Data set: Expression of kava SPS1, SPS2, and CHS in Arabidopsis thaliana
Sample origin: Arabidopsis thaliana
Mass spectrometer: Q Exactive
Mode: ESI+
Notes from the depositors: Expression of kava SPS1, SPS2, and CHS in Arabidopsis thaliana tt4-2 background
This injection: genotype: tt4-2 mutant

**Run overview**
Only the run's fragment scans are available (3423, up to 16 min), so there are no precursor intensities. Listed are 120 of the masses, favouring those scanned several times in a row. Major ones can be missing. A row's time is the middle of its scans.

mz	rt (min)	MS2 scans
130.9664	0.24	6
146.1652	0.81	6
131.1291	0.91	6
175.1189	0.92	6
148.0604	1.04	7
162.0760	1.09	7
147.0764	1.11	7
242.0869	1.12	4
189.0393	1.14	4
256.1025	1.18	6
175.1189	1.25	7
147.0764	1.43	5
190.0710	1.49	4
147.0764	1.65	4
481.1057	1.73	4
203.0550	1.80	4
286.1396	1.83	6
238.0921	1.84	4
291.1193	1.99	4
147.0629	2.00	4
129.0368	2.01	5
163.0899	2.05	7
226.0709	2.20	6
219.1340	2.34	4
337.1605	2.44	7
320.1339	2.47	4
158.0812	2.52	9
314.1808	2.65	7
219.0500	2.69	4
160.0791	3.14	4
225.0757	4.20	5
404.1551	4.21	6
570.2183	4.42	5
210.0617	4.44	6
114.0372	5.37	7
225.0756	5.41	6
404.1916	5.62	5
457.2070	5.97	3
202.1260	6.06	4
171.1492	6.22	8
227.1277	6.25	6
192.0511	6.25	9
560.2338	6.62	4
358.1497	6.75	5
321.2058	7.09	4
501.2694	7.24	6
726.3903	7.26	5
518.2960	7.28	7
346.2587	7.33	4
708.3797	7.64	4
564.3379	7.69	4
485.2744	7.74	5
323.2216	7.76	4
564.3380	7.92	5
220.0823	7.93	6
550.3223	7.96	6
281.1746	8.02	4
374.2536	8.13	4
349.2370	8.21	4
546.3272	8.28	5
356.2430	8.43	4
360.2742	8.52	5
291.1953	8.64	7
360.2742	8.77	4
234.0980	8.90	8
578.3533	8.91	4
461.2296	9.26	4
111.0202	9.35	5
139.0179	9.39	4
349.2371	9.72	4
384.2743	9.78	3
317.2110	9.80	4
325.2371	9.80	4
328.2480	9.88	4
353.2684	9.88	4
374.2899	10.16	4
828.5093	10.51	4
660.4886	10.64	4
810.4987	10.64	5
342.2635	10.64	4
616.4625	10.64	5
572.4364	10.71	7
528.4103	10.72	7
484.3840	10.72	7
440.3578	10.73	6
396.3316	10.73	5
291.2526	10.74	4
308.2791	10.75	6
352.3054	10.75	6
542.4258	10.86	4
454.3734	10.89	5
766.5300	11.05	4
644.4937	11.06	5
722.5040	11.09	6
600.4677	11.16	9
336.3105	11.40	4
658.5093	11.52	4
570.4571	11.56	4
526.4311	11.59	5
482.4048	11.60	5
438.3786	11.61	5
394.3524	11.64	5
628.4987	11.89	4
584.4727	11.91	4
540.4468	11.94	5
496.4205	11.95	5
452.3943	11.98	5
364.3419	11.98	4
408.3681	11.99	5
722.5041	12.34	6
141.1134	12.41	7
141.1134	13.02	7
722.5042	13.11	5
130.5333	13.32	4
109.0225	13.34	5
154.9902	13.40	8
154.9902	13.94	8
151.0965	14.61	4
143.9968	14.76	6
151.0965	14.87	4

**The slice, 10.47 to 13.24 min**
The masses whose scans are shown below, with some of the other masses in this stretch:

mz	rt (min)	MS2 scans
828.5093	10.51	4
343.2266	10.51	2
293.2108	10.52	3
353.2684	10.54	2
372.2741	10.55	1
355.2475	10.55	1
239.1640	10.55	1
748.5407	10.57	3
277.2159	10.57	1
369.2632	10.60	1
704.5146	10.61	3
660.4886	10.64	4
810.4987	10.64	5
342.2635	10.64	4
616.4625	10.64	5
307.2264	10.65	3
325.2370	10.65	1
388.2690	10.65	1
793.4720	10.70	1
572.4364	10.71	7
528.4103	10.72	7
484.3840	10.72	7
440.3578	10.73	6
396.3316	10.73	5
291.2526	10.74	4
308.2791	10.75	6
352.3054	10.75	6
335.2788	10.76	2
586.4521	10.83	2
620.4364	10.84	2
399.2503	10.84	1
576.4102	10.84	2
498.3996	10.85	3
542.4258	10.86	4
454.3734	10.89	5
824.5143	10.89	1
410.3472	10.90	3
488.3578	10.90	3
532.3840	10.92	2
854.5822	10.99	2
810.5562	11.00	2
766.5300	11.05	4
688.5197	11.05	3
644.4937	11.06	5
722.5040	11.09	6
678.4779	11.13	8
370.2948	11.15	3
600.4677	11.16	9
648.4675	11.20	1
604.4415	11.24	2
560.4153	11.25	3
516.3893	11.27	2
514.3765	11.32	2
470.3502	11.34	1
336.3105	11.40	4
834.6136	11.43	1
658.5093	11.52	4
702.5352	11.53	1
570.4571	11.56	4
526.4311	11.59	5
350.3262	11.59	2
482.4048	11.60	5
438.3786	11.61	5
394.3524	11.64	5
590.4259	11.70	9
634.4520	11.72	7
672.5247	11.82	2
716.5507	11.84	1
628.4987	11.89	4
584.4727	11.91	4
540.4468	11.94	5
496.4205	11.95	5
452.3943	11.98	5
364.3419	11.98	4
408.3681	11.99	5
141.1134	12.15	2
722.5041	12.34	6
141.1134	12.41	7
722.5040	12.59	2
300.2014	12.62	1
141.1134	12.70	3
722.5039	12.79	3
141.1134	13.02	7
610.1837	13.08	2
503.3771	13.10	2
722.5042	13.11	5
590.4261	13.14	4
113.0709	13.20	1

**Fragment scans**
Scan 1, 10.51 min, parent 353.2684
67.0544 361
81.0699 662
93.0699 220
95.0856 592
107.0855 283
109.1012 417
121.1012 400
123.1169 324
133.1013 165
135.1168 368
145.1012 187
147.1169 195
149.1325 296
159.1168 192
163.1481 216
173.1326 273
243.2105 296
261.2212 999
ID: Assigned ions: 261.2212 C18H29O+, 135.1168 C10H15+, 121.1012 C9H13+, 109.1012 C8H13+, 95.0856 C7H11+, 81.0699 C6H9+. Lipid MG 18:3 (C21H36O4, [M+H]+); chains and positions are not fixed. Estimated probability 0.93.

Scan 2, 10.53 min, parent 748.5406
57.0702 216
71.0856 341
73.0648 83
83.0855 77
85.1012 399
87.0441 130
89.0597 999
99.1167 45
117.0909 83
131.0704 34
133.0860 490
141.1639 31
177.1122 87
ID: Peaks explained: 133.0860 C6H13O3+, 89.0597 C4H9O2+, 85.1012 C6H13+. [M+NH4]+ of C36H74O14; a weak lead is CCCCCCCCCCOCCOCCOCCOCCOCCOCCOCCOCCOCCOCCOCCOCCOCCO or something close to it. Estimated probability 0.61. Class: Organooxygen compounds.

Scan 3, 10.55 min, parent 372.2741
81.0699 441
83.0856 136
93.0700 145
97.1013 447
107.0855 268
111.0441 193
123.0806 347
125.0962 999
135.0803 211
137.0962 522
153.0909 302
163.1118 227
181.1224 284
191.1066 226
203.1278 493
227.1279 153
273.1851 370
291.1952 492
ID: Peaks explained: 291.1952 C18H27O3+, 203.1278 C10H19O4+, 137.0962 C9H13O+, 125.0962 C8H13O+, 97.1013 C7H13+, 81.0699 C6H9+. Composition C20H38NO5+; not identified further. Estimated probability 1.00.

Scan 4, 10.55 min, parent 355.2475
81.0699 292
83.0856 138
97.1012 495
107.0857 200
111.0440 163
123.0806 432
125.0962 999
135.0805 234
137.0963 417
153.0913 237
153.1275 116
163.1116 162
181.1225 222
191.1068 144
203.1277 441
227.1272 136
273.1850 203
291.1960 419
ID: Assigned product ions: 203.1277 C10H19O4+, 125.0962 C8H13O+, 123.0806 C8H11O+, 97.1012 C7H13+. Likely formula C20H34O5 ([M+H]+, ion C20H35O5+). Estimated probability 0.91.

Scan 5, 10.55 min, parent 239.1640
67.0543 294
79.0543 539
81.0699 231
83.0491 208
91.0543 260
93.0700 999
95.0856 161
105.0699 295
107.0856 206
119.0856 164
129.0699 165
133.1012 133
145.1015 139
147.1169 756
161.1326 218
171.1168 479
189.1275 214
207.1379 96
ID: Peaks explained: 147.1169 C11H15+, 93.0700 C7H9+. Likely formula C14H22O3 ([M+H]+, ion C14H23O3+). Estimated probability 0.76.

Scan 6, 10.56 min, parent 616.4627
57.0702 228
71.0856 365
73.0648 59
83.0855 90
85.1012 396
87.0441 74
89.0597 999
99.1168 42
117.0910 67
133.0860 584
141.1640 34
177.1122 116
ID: Assigned ions: 133.0860 C6H13O3+, 89.0597 C4H9O2+, 85.1012 C6H13+. Likely formula C30H62O11 ([M+NH4]+, ion C30H66NO11+). Estimated probability 0.99. Class: Organooxygen compounds.
Possible structures for C30H62O11 [M+NH4]+ (probability):
0.46 CCCCCCCCCCOCCOCCOCCOCCOCCOCCOCCOCCOCCOCCO
0.54 something else

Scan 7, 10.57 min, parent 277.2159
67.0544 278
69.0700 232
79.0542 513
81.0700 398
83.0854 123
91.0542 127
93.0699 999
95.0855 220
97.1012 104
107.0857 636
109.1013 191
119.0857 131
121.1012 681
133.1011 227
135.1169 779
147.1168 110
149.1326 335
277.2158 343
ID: Assigned ions: 135.1169 C10H15+, 121.1012 C9H13+, 107.0857 C8H11+, 93.0699 C7H9+. Composition C18H29O2+; not identified further. Estimated probability 1.00. Class: Fatty Acyls.

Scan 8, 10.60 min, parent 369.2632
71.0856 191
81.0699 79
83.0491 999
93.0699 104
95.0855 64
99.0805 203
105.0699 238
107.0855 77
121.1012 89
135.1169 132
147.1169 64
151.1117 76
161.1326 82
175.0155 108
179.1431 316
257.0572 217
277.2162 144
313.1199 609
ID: Peaks explained: 179.1431 C12H19O+, 105.0699 C8H9+, 83.0491 C5H7O+. A weak lead: MG 18:3;O, C21H36O5, [M+H]+. Estimated probability 0.52.

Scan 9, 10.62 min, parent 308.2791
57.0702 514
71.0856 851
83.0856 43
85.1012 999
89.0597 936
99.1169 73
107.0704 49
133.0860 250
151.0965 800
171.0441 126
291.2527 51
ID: Fragments: 151.0965 C6H15O4+, 85.1012 C6H13+, 71.0856 C5H11+. Likely formula C16H34O4 ([M+NH4]+, ion C16H38NO4+). Estimated probability 0.96. Class: Organooxygen compounds.
Possible structures for C16H34O4 [M+NH4]+ (probability):
0.49 2-[2-(2-decoxyethoxy)ethoxy]ethanol, CCCCCCCCCCOCCOCCOCCO
0.14 2-[2-[2-(8-methylnonoxy)ethoxy]ethoxy]ethanol, CC(C)CCCCCCCOCCOCCOCCO
0.06 2-[2-[2-(3-methylnonoxy)ethoxy]ethoxy]ethanol, CCCCCCC(C)CCOCCOCCOCCO
0.04 2-[2-[2-(7-methylnonoxy)ethoxy]ethoxy]ethanol, CCC(C)CCCCCCOCCOCCOCCO
0.27 something else

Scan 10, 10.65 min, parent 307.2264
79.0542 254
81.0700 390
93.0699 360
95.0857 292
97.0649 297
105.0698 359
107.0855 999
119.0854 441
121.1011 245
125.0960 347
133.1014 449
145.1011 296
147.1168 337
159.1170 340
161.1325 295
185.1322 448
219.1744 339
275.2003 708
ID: Assigned ions: 275.2003 C18H27O2+, 133.1014 C10H13+, 107.0855 C8H11+. Composition C19H31O3+; not identified further. Estimated probability 1.00.

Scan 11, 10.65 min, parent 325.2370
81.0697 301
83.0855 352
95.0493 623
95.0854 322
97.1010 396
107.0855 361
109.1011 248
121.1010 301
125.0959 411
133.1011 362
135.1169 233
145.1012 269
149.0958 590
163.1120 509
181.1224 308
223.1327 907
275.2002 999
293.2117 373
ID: Losses from the precursor: CH4O to 293.2117. Fragments: 275.2002 C18H27O2+, 223.1327 C13H19O3+, 163.1120 C11H15O+, 149.0958 C10H13O+, 125.0959 C8H13O+, 95.0493 C6H7O+. A weak lead: FA 18:3;O2 methyl ester, C19H32O4, [M+H]+. Estimated probability 0.50.

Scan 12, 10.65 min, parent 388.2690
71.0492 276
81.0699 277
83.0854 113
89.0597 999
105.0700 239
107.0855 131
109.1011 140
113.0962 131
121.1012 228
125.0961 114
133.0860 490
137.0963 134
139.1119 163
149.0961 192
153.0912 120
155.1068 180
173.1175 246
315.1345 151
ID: Peaks explained: 133.0860 C6H13O3+, 89.0597 C4H9O2+, 81.0699 C6H9+. Ion formula probably C20H38NO6+. Estimated probability 0.57.

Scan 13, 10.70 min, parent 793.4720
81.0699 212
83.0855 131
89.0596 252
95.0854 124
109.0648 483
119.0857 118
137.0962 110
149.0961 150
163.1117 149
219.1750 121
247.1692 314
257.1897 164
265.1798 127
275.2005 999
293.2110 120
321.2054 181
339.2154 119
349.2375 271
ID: Fragments with one fitting formula: 163.1117 C11H15O+, 149.0961 C10H13O+, 109.0648 C7H9O+, 89.0596 C4H9O2+, 81.0699 C6H9+. No confident formula. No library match.

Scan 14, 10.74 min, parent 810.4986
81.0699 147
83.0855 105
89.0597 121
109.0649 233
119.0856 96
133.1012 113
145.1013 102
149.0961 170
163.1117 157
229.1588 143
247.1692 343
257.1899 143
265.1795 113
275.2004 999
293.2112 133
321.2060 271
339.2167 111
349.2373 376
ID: Fragments: 349.2373 C21H33O4+, 321.2060 C19H29O4+, 275.2004 C18H27O2+, 247.1692 C16H23O2+. Likely formula C43H68O13 ([M+NH4]+, ion C43H72NO13+). Estimated probability 0.76.

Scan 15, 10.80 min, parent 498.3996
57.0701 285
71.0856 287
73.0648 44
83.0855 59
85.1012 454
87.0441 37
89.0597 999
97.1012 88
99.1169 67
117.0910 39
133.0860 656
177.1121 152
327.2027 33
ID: Peaks explained: 133.0860 C6H13O3+, 89.0597 C4H9O2+, 85.1012 C6H13+, 71.0856 C5H11+. [M+NH4]+ of C25H52O8; a weak lead is CCCCCCCCCCCOCCOCCOCCOCCOCCOCCOCCO or something close to it. Estimated probability 0.52.

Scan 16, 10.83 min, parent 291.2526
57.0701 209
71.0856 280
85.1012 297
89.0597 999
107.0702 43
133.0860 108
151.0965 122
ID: This mass peaks at the same time as that of scan 9, and together they fit one molecule, C16H34O4, as [M+NH4]+ there and [M+H]+ here. Fragment formulas: 85.1012 C6H13+, 71.0856 C5H11+, 57.0701 C4H9+. [M+H]+ of C16H34O4; a weak lead is 2-[2-(2-decoxyethoxy)ethoxy]ethanol, CCCCCCCCCCOCCOCCOCCO or something close to it. Estimated probability 0.54.

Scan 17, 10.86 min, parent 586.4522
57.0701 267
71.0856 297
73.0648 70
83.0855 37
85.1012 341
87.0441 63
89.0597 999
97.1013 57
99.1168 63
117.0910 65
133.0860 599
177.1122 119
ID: Assigned ions: 177.1122 C8H17O4+, 133.0860 C6H13O3+, 89.0597 C4H9O2+, 85.1012 C6H13+, 71.0856 C5H11+, 57.0701 C4H9+. [M+NH4]+ of C29H60O10; a weak lead is CCCCCCCCCCCOCCOCCOCCOCCOCCOCCOCCOCCOCCO or something close to it. Estimated probability 0.61. Class: Organooxygen compounds.

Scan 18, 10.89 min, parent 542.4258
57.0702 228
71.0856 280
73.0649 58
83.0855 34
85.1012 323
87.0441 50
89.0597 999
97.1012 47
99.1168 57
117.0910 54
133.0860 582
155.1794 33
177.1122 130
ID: Assigned ions: 133.0860 C6H13O3+, 89.0597 C4H9O2+. [M+NH4]+ of C27H56O9; a weak lead is CCCCCCCCCCCOCCOCCOCCOCCOCCOCCOCCOCCO or something close to it. Estimated probability 0.61. Class: Organooxygen compounds.

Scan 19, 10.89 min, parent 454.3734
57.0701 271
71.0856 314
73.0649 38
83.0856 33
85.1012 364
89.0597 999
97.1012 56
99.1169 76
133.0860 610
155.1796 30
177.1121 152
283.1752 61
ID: [M+NH4]+ of C23H48O7; a weak lead is CCCCCCCCCCCOCCOCCOCCOCCOCCOCCO or something close to it. Estimated probability 0.67. Class: Organooxygen compounds.

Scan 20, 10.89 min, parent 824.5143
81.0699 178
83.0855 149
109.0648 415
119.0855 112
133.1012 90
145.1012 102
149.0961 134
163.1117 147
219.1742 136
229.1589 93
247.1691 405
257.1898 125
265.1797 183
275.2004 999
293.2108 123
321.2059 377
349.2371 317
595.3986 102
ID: Fragments with one fitting formula: 163.1117 C11H15O+, 149.0961 C10H13O+, 109.0648 C7H9O+, 83.0855 C6H11+, 81.0699 C6H9+. No confident formula. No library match.

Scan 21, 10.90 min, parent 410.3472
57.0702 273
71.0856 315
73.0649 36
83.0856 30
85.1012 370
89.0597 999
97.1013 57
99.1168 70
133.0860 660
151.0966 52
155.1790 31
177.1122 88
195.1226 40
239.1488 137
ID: Assigned ions: 85.1012 C6H13+, 71.0856 C5H11+. [M+NH4]+ of C21H44O6; a weak lead is 2-[2-[2-[2-(2-undecoxyethoxy)ethoxy]ethoxy]ethoxy]ethanol, CCCCCCCCCCCOCCOCCOCCOCCOCCO or something close to it. Estimated probability 0.57. Class: Organooxygen compounds.

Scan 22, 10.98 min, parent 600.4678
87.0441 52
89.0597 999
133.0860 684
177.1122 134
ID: Fragments: 133.0860 C6H13O3+, 89.0597 C4H9O2+. Likely Polidocanol, CCCCCCCCCCCCOCCOCCOCCOCCOCCOCCOCCOCCOCCO or a close isomer (C30H62O10, [M+NH4]+). Estimated probability 0.86. Class: Organooxygen compounds.

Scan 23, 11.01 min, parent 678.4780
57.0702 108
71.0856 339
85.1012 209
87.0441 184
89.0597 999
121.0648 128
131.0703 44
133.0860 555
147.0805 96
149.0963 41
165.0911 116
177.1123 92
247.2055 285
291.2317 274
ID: Likely formula C35H64O11 ([M+NH4]+, ion C35H68NO11+). Estimated probability 0.99. Class: Phenol ethers.
Possible structures for C35H64O11 [M+NH4]+ (probability):
0.29 CCCCCCCCCc1ccc(OCCOCCOCCOCCOCCOCCOCCOCCOCCOCCO)cc1
0.14 CCCCCCC(C)(C)c1ccc(OCCOCCOCCOCCOCCOCCOCCOCCOCCOCCO)cc1
0.06 CC(C)C(C)CC(C)(C)c1ccc(OCCOCCOCCOCCOCCOCCOCCOCCOCCOCCO)cc1
0.03 CC(C)CCCCCCc1ccc(OCCOCCOCCOCCOCCOCCOCCOCCOCCOCCO)cc1
0.48 something else

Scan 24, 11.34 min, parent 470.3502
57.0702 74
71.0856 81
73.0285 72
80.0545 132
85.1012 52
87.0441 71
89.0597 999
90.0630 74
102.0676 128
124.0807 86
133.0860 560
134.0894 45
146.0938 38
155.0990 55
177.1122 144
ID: Fragments with one fitting formula: 133.0860 C6H13O3+, 89.0597 C4H9O2+, 73.0285 C3H5O2+, 71.0856 C5H11+, 57.0702 C4H9+. No confident formula. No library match.

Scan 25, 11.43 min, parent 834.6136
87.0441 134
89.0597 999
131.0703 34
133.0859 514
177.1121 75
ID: [M+NH4]+ of C41H84O15; a weak lead is CCCCCCCCCCCCCOCCOCCOCCOCCOCCOCCOCCOCCOCCOCCOCCOCCOCCOCCO or something close to it. Estimated probability 0.68.

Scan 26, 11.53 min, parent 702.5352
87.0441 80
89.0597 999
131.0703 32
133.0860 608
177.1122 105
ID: Assigned product ions: 177.1122 C8H17O4+, 133.0860 C6H13O3+, 89.0597 C4H9O2+. Ion formula probably C35H76NO12+. Estimated probability 0.58.
Possible structures for C35H72O12 [M+NH4]+ (probability):
0.41 CCCCCCCCCCCCCOCCOCCOCCOCCOCCOCCOCCOCCOCCOCCOCCO
0.59 something else

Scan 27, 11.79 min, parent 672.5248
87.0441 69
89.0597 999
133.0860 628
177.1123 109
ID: Fragment formulas: 133.0860 C6H13O3+, 89.0597 C4H9O2+. Likely formula C34H70O11 ([M+NH4]+, ion C34H74NO11+). Estimated probability 0.91. Class: Organooxygen compounds.
Possible structures for C34H70O11 [M+NH4]+ (probability):
0.28 CCCCCCCCCCCCCCOCCOCCOCCOCCOCCOCCOCCOCCOCCOCCO
0.05 CCCCCCCCCCCCC(C)OCCOCCOCCOCCOCCOCCOCCOCCOCCOCCO (in silico)
0.67 something else

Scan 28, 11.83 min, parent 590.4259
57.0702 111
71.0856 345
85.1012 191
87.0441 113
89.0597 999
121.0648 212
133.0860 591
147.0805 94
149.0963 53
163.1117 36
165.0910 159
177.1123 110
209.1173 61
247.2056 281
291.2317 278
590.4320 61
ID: Peaks explained: 291.2317 C19H31O2+, 247.2056 C17H27O+, 71.0856 C5H11+. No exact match. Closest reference: Nonoxynol-9, CCCCCCCCCc1ccc(OCCOCCOCCOCCOCCOCCOCCOCCOCCO)cc1 ([M+NH4]+ 634.4525), shifted by -44.0262 (-C2H4O). Ion C31H60NO9+, neutral C31H56O9.

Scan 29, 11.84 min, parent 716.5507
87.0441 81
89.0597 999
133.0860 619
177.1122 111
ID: Assigned product ions: 133.0860 C6H13O3+, 89.0597 C4H9O2+. Likely formula C36H74O12 ([M+NH4]+, ion C36H78NO12+). Estimated probability 0.76.
Possible structures for C36H74O12 [M+NH4]+ (probability):
0.46 CCCCCCCCCCCCCCOCCOCCOCCOCCOCCOCCOCCOCCOCCOCCOCCO
0.54 something else

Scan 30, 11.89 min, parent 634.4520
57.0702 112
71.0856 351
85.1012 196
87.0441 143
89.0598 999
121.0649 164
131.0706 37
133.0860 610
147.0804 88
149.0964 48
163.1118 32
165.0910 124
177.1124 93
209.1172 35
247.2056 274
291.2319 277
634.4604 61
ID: Putatively Nonoxynol-9 (C33H60O10, [M+NH4]+): CCCCCCCCCc1ccc(OCCOCCOCCOCCOCCOCCOCCOCCOCCO)cc1

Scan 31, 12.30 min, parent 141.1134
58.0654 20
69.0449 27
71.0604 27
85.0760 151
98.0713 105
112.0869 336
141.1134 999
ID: Neutral formula C6H12N4 ([M+H]+); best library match Methenamine, SMILES C1N2CN3CN1CN(C2)C3. Belongs to Triazinanes.

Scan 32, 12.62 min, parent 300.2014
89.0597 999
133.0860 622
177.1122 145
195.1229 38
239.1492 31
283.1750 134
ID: Assigned ions: 283.1750 C12H27O7+, 133.0860 C6H13O3+, 89.0597 C4H9O2+. Hexaethylene glycol, OCCOCCOCCOCCOCCOCCO or a close isomer (C12H26O7, [M+NH4]+). Estimated probability 0.94.
Possible structures for C12H26O7 [M+NH4]+ (probability):
0.47 Hexaethylene glycol, OCCOCCOCCOCCOCCOCCO
0.53 something else

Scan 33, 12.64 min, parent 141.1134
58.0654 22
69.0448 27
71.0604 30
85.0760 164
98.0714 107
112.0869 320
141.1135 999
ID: Fragment formulas: 112.0869 C5H10N3+, 98.0714 C4H8N3+, 85.0760 C4H9N2+, 71.0604 C3H7N2+, 58.0654 C3H8N+. C6H12N4, seen as [M+H]+. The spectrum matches Methenamine, C1N2CN3CN1CN(C2)C3 (MSI level 2).

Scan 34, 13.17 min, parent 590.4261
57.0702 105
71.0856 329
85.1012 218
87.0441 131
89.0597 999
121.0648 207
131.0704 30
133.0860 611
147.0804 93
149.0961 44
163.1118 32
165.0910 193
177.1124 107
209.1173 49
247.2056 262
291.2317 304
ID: Fragments: 291.2317 C19H31O2+, 247.2056 C17H27O+, 85.1012 C6H13+, 71.0856 C5H11+. Likely formula C31H56O9 ([M+NH4]+, ion C31H60NO9+). Estimated probability 0.98. Class: Phenol ethers.
Possible structures for C31H56O9 [M+NH4]+ (probability):
0.42 CCCCCCCCCc1ccc(OCCOCCOCCOCCOCCOCCOCCOCCO)cc1
0.07 CCCCCCC(C)(C)c1ccc(OCCOCCOCCOCCOCCOCCOCCOCCO)cc1
0.03 CCC(C)CCC(CC)c1ccc(OCCOCCOCCOCCOCCOCCOCCOCCO)cc1
0.48 something else

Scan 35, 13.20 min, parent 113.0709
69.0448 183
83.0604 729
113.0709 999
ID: Assigned product ions: 83.0604 C4H7N2+, 69.0448 C3H5N2+. Likely formula C5H8N2O ([M+H]+, ion C5H9N2O+). Estimated probability 0.94.

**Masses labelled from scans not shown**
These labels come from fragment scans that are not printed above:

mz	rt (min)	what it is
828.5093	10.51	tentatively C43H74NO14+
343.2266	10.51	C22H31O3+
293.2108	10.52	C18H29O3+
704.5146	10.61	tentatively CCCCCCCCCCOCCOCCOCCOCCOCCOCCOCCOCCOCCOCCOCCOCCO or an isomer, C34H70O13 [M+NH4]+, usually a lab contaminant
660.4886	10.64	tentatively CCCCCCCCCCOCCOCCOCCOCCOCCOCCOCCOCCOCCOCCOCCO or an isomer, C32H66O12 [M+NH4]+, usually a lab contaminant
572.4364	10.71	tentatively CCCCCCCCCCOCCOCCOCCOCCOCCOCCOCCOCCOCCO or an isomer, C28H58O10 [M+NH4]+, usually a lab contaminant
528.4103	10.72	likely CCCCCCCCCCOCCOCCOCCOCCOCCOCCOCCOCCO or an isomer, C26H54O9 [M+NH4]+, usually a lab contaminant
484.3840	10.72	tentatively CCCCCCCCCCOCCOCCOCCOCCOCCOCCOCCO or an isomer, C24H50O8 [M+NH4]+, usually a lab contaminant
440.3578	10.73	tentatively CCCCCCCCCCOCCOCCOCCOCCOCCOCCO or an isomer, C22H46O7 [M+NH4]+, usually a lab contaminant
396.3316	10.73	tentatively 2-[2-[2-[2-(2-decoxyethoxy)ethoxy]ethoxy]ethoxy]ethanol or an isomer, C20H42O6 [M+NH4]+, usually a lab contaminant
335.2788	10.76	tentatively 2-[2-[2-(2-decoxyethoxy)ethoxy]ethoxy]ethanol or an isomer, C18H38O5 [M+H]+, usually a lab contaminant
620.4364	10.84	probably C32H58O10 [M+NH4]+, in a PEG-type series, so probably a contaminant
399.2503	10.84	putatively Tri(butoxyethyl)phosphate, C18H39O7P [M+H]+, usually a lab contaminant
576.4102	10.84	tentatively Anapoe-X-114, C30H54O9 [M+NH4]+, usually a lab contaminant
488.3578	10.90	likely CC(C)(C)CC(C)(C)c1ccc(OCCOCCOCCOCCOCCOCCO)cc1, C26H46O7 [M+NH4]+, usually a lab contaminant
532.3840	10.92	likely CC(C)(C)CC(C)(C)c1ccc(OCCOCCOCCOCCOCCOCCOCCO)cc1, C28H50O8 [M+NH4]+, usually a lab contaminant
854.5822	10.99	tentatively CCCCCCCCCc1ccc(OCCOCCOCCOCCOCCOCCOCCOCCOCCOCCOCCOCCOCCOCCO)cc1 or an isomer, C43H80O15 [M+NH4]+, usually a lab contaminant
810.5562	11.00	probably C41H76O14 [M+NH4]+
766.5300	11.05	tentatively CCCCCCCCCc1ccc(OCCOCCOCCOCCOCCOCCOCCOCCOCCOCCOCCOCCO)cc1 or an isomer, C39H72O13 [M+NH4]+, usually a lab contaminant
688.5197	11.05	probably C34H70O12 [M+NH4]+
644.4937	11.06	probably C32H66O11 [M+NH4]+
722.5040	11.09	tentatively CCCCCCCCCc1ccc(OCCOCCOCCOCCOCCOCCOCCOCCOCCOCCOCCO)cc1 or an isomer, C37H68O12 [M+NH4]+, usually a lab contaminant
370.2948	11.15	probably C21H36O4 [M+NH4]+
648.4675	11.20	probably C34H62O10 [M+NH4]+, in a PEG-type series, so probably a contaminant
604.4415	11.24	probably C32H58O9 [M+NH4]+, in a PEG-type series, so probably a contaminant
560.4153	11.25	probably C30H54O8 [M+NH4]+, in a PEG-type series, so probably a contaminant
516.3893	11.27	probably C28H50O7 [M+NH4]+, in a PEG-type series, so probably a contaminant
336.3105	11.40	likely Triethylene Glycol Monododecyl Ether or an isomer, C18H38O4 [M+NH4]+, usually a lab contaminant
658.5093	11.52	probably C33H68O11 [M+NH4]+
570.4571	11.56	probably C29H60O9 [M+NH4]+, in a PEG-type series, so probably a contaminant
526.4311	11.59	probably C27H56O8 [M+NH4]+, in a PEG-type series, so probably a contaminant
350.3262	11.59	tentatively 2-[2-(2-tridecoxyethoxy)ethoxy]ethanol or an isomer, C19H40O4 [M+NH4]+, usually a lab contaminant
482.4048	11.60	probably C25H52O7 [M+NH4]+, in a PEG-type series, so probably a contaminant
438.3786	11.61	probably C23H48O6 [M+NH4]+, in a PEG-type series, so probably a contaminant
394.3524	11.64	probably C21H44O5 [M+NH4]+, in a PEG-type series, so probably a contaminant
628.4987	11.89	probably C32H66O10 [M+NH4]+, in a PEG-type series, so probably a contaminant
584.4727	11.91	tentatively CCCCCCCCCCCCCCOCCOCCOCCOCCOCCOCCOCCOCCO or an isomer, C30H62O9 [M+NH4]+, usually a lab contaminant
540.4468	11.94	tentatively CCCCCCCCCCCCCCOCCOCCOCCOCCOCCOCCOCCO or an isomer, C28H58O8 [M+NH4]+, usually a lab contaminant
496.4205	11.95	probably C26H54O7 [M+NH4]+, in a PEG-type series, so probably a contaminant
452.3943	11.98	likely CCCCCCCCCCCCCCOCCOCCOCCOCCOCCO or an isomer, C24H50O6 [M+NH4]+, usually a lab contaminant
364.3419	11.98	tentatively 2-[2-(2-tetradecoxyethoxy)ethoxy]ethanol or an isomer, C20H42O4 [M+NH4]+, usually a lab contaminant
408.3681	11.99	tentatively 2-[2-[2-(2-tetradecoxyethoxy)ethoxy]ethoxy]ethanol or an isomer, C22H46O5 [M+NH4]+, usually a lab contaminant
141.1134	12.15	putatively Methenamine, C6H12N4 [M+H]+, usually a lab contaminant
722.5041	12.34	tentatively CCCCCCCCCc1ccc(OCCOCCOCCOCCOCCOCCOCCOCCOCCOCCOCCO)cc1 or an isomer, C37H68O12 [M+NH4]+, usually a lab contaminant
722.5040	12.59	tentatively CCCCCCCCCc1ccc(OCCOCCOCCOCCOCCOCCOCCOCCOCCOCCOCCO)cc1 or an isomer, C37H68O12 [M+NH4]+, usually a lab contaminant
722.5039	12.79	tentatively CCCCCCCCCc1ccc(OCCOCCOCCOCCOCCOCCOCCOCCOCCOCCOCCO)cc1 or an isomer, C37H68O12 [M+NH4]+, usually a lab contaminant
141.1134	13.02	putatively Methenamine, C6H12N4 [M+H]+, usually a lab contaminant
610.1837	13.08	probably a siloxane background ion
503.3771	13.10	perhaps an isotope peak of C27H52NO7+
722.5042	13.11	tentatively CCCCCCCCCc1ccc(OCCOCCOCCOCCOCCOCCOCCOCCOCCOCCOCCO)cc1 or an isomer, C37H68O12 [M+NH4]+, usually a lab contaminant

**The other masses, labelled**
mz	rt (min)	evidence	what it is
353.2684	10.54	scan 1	MG 18:3, C21H36O4 [M+H]+
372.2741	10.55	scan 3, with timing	probably [M+NH4]+ of the molecule that gives 355.2475 (C20H34O5)
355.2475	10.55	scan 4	probably C20H34O5 [M+H]+
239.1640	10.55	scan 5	probably C14H22O3 [M+H]+
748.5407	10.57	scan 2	tentatively CCCCCCCCCCOCCOCCOCCOCCOCCOCCOCCOCCOCCOCCOCCOCCOCCO or an isomer, C36H74O14 [M+NH4]+, usually a lab contaminant
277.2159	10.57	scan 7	C18H29O2+
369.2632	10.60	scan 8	tentatively MG 18:3;O, C21H36O5 [M+H]+
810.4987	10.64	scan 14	probably C43H68O13 [M+NH4]+
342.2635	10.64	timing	probably [M+NH4]+ of the molecule that gives 325.2370 (tentatively FA 18:3;O2 methyl ester)
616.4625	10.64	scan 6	probably C30H62O11 [M+NH4]+, in a PEG-type series, so probably a contaminant
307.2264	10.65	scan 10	C19H31O3+
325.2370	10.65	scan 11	tentatively FA 18:3;O2 methyl ester, C19H32O4 [M+H]+
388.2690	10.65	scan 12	tentatively C20H38NO6+
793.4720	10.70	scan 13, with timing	probably [M+H]+ of the molecule that gives 810.4987 (C43H68O13)
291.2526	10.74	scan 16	tentatively 2-[2-(2-decoxyethoxy)ethoxy]ethanol or an isomer, C16H34O4 [M+H]+, usually a lab contaminant
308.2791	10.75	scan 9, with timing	probably [M+NH4]+ of the molecule that gives 291.2526 (tentatively 2-[2-(2-decoxyethoxy)ethoxy]ethanol or an isomer), usually a lab contaminant
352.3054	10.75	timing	probably [M+NH4]+ of the molecule that gives 335.2788 (C18H38O5), usually a lab contaminant
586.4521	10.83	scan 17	tentatively CCCCCCCCCCCOCCOCCOCCOCCOCCOCCOCCOCCOCCO or an isomer, C29H60O10 [M+NH4]+, usually a lab contaminant
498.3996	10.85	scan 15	tentatively CCCCCCCCCCCOCCOCCOCCOCCOCCOCCOCCO or an isomer, C25H52O8 [M+NH4]+, usually a lab contaminant
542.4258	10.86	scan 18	tentatively CCCCCCCCCCCOCCOCCOCCOCCOCCOCCOCCOCCO or an isomer, C27H56O9 [M+NH4]+, usually a lab contaminant
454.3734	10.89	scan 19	tentatively CCCCCCCCCCCOCCOCCOCCOCCOCCOCCO or an isomer, C23H48O7 [M+NH4]+, usually a lab contaminant
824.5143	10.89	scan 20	unknown
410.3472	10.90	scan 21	tentatively 2-[2-[2-[2-(2-undecoxyethoxy)ethoxy]ethoxy]ethoxy]ethanol or an isomer, C21H44O6 [M+NH4]+, usually a lab contaminant
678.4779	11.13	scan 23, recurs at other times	probably C35H64O11 [M+NH4]+ (perhaps background, or a peak's tail)
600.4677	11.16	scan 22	likely Polidocanol or an isomer, C30H62O10 [M+NH4]+, usually a lab contaminant
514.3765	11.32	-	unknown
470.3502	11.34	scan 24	unknown
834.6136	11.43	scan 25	tentatively CCCCCCCCCCCCCOCCOCCOCCOCCOCCOCCOCCOCCOCCOCCOCCOCCOCCOCCO or an isomer, C41H84O15 [M+NH4]+, usually a lab contaminant
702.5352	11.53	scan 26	tentatively C35H76NO12+
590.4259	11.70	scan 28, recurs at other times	probably C31H56O9 [M+NH4]+ (perhaps background, or a peak's tail)
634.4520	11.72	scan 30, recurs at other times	putatively Nonoxynol-9, C33H60O10 [M+NH4]+, usually a lab contaminant (perhaps background, or a peak's tail)
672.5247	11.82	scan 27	probably C34H70O11 [M+NH4]+, in a PEG-type series, so probably a contaminant
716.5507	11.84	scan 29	probably C36H74O12 [M+NH4]+, in a PEG-type series, so probably a contaminant
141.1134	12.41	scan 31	putatively Methenamine, C6H12N4 [M+H]+, usually a lab contaminant
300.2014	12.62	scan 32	Hexaethylene glycol or an isomer, C12H26O7 [M+NH4]+, usually a lab contaminant
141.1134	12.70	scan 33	putatively Methenamine, C6H12N4 [M+H]+, usually a lab contaminant
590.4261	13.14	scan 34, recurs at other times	probably C31H56O9 [M+NH4]+ (perhaps background, or a peak's tail)
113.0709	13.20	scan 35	probably C5H8N2O [M+H]+

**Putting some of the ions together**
- At 10.55 min, 2 masses probably come from one molecule, C20H34O5: 355.2475 [M+H]+ and 372.2741 [M+NH4]+.
- At 10.64 min, 2 masses probably come from one molecule, C43H68O13: 810.4987 [M+NH4]+ and 793.4720 [M+H]+.
- At 10.65 min, 2 masses probably come from one molecule, tentatively FA 18:3;O2 methyl ester (C19H32O4): 325.2370 [M+H]+ and 342.2635 [M+NH4]+.
- At 10.74 min, 2 masses probably come from one molecule, tentatively 2-[2-(2-decoxyethoxy)ethoxy]ethanol or an isomer (C16H34O4), usually a lab contaminant: 291.2526 [M+H]+ and 308.2791 [M+NH4]+.
- At 10.76 min, 2 masses probably come from one molecule, tentatively 2-[2-[2-(2-decoxyethoxy)ethoxy]ethoxy]ethanol or an isomer (C18H38O5), usually a lab contaminant: 335.2788 [M+H]+ and 352.3054 [M+NH4]+.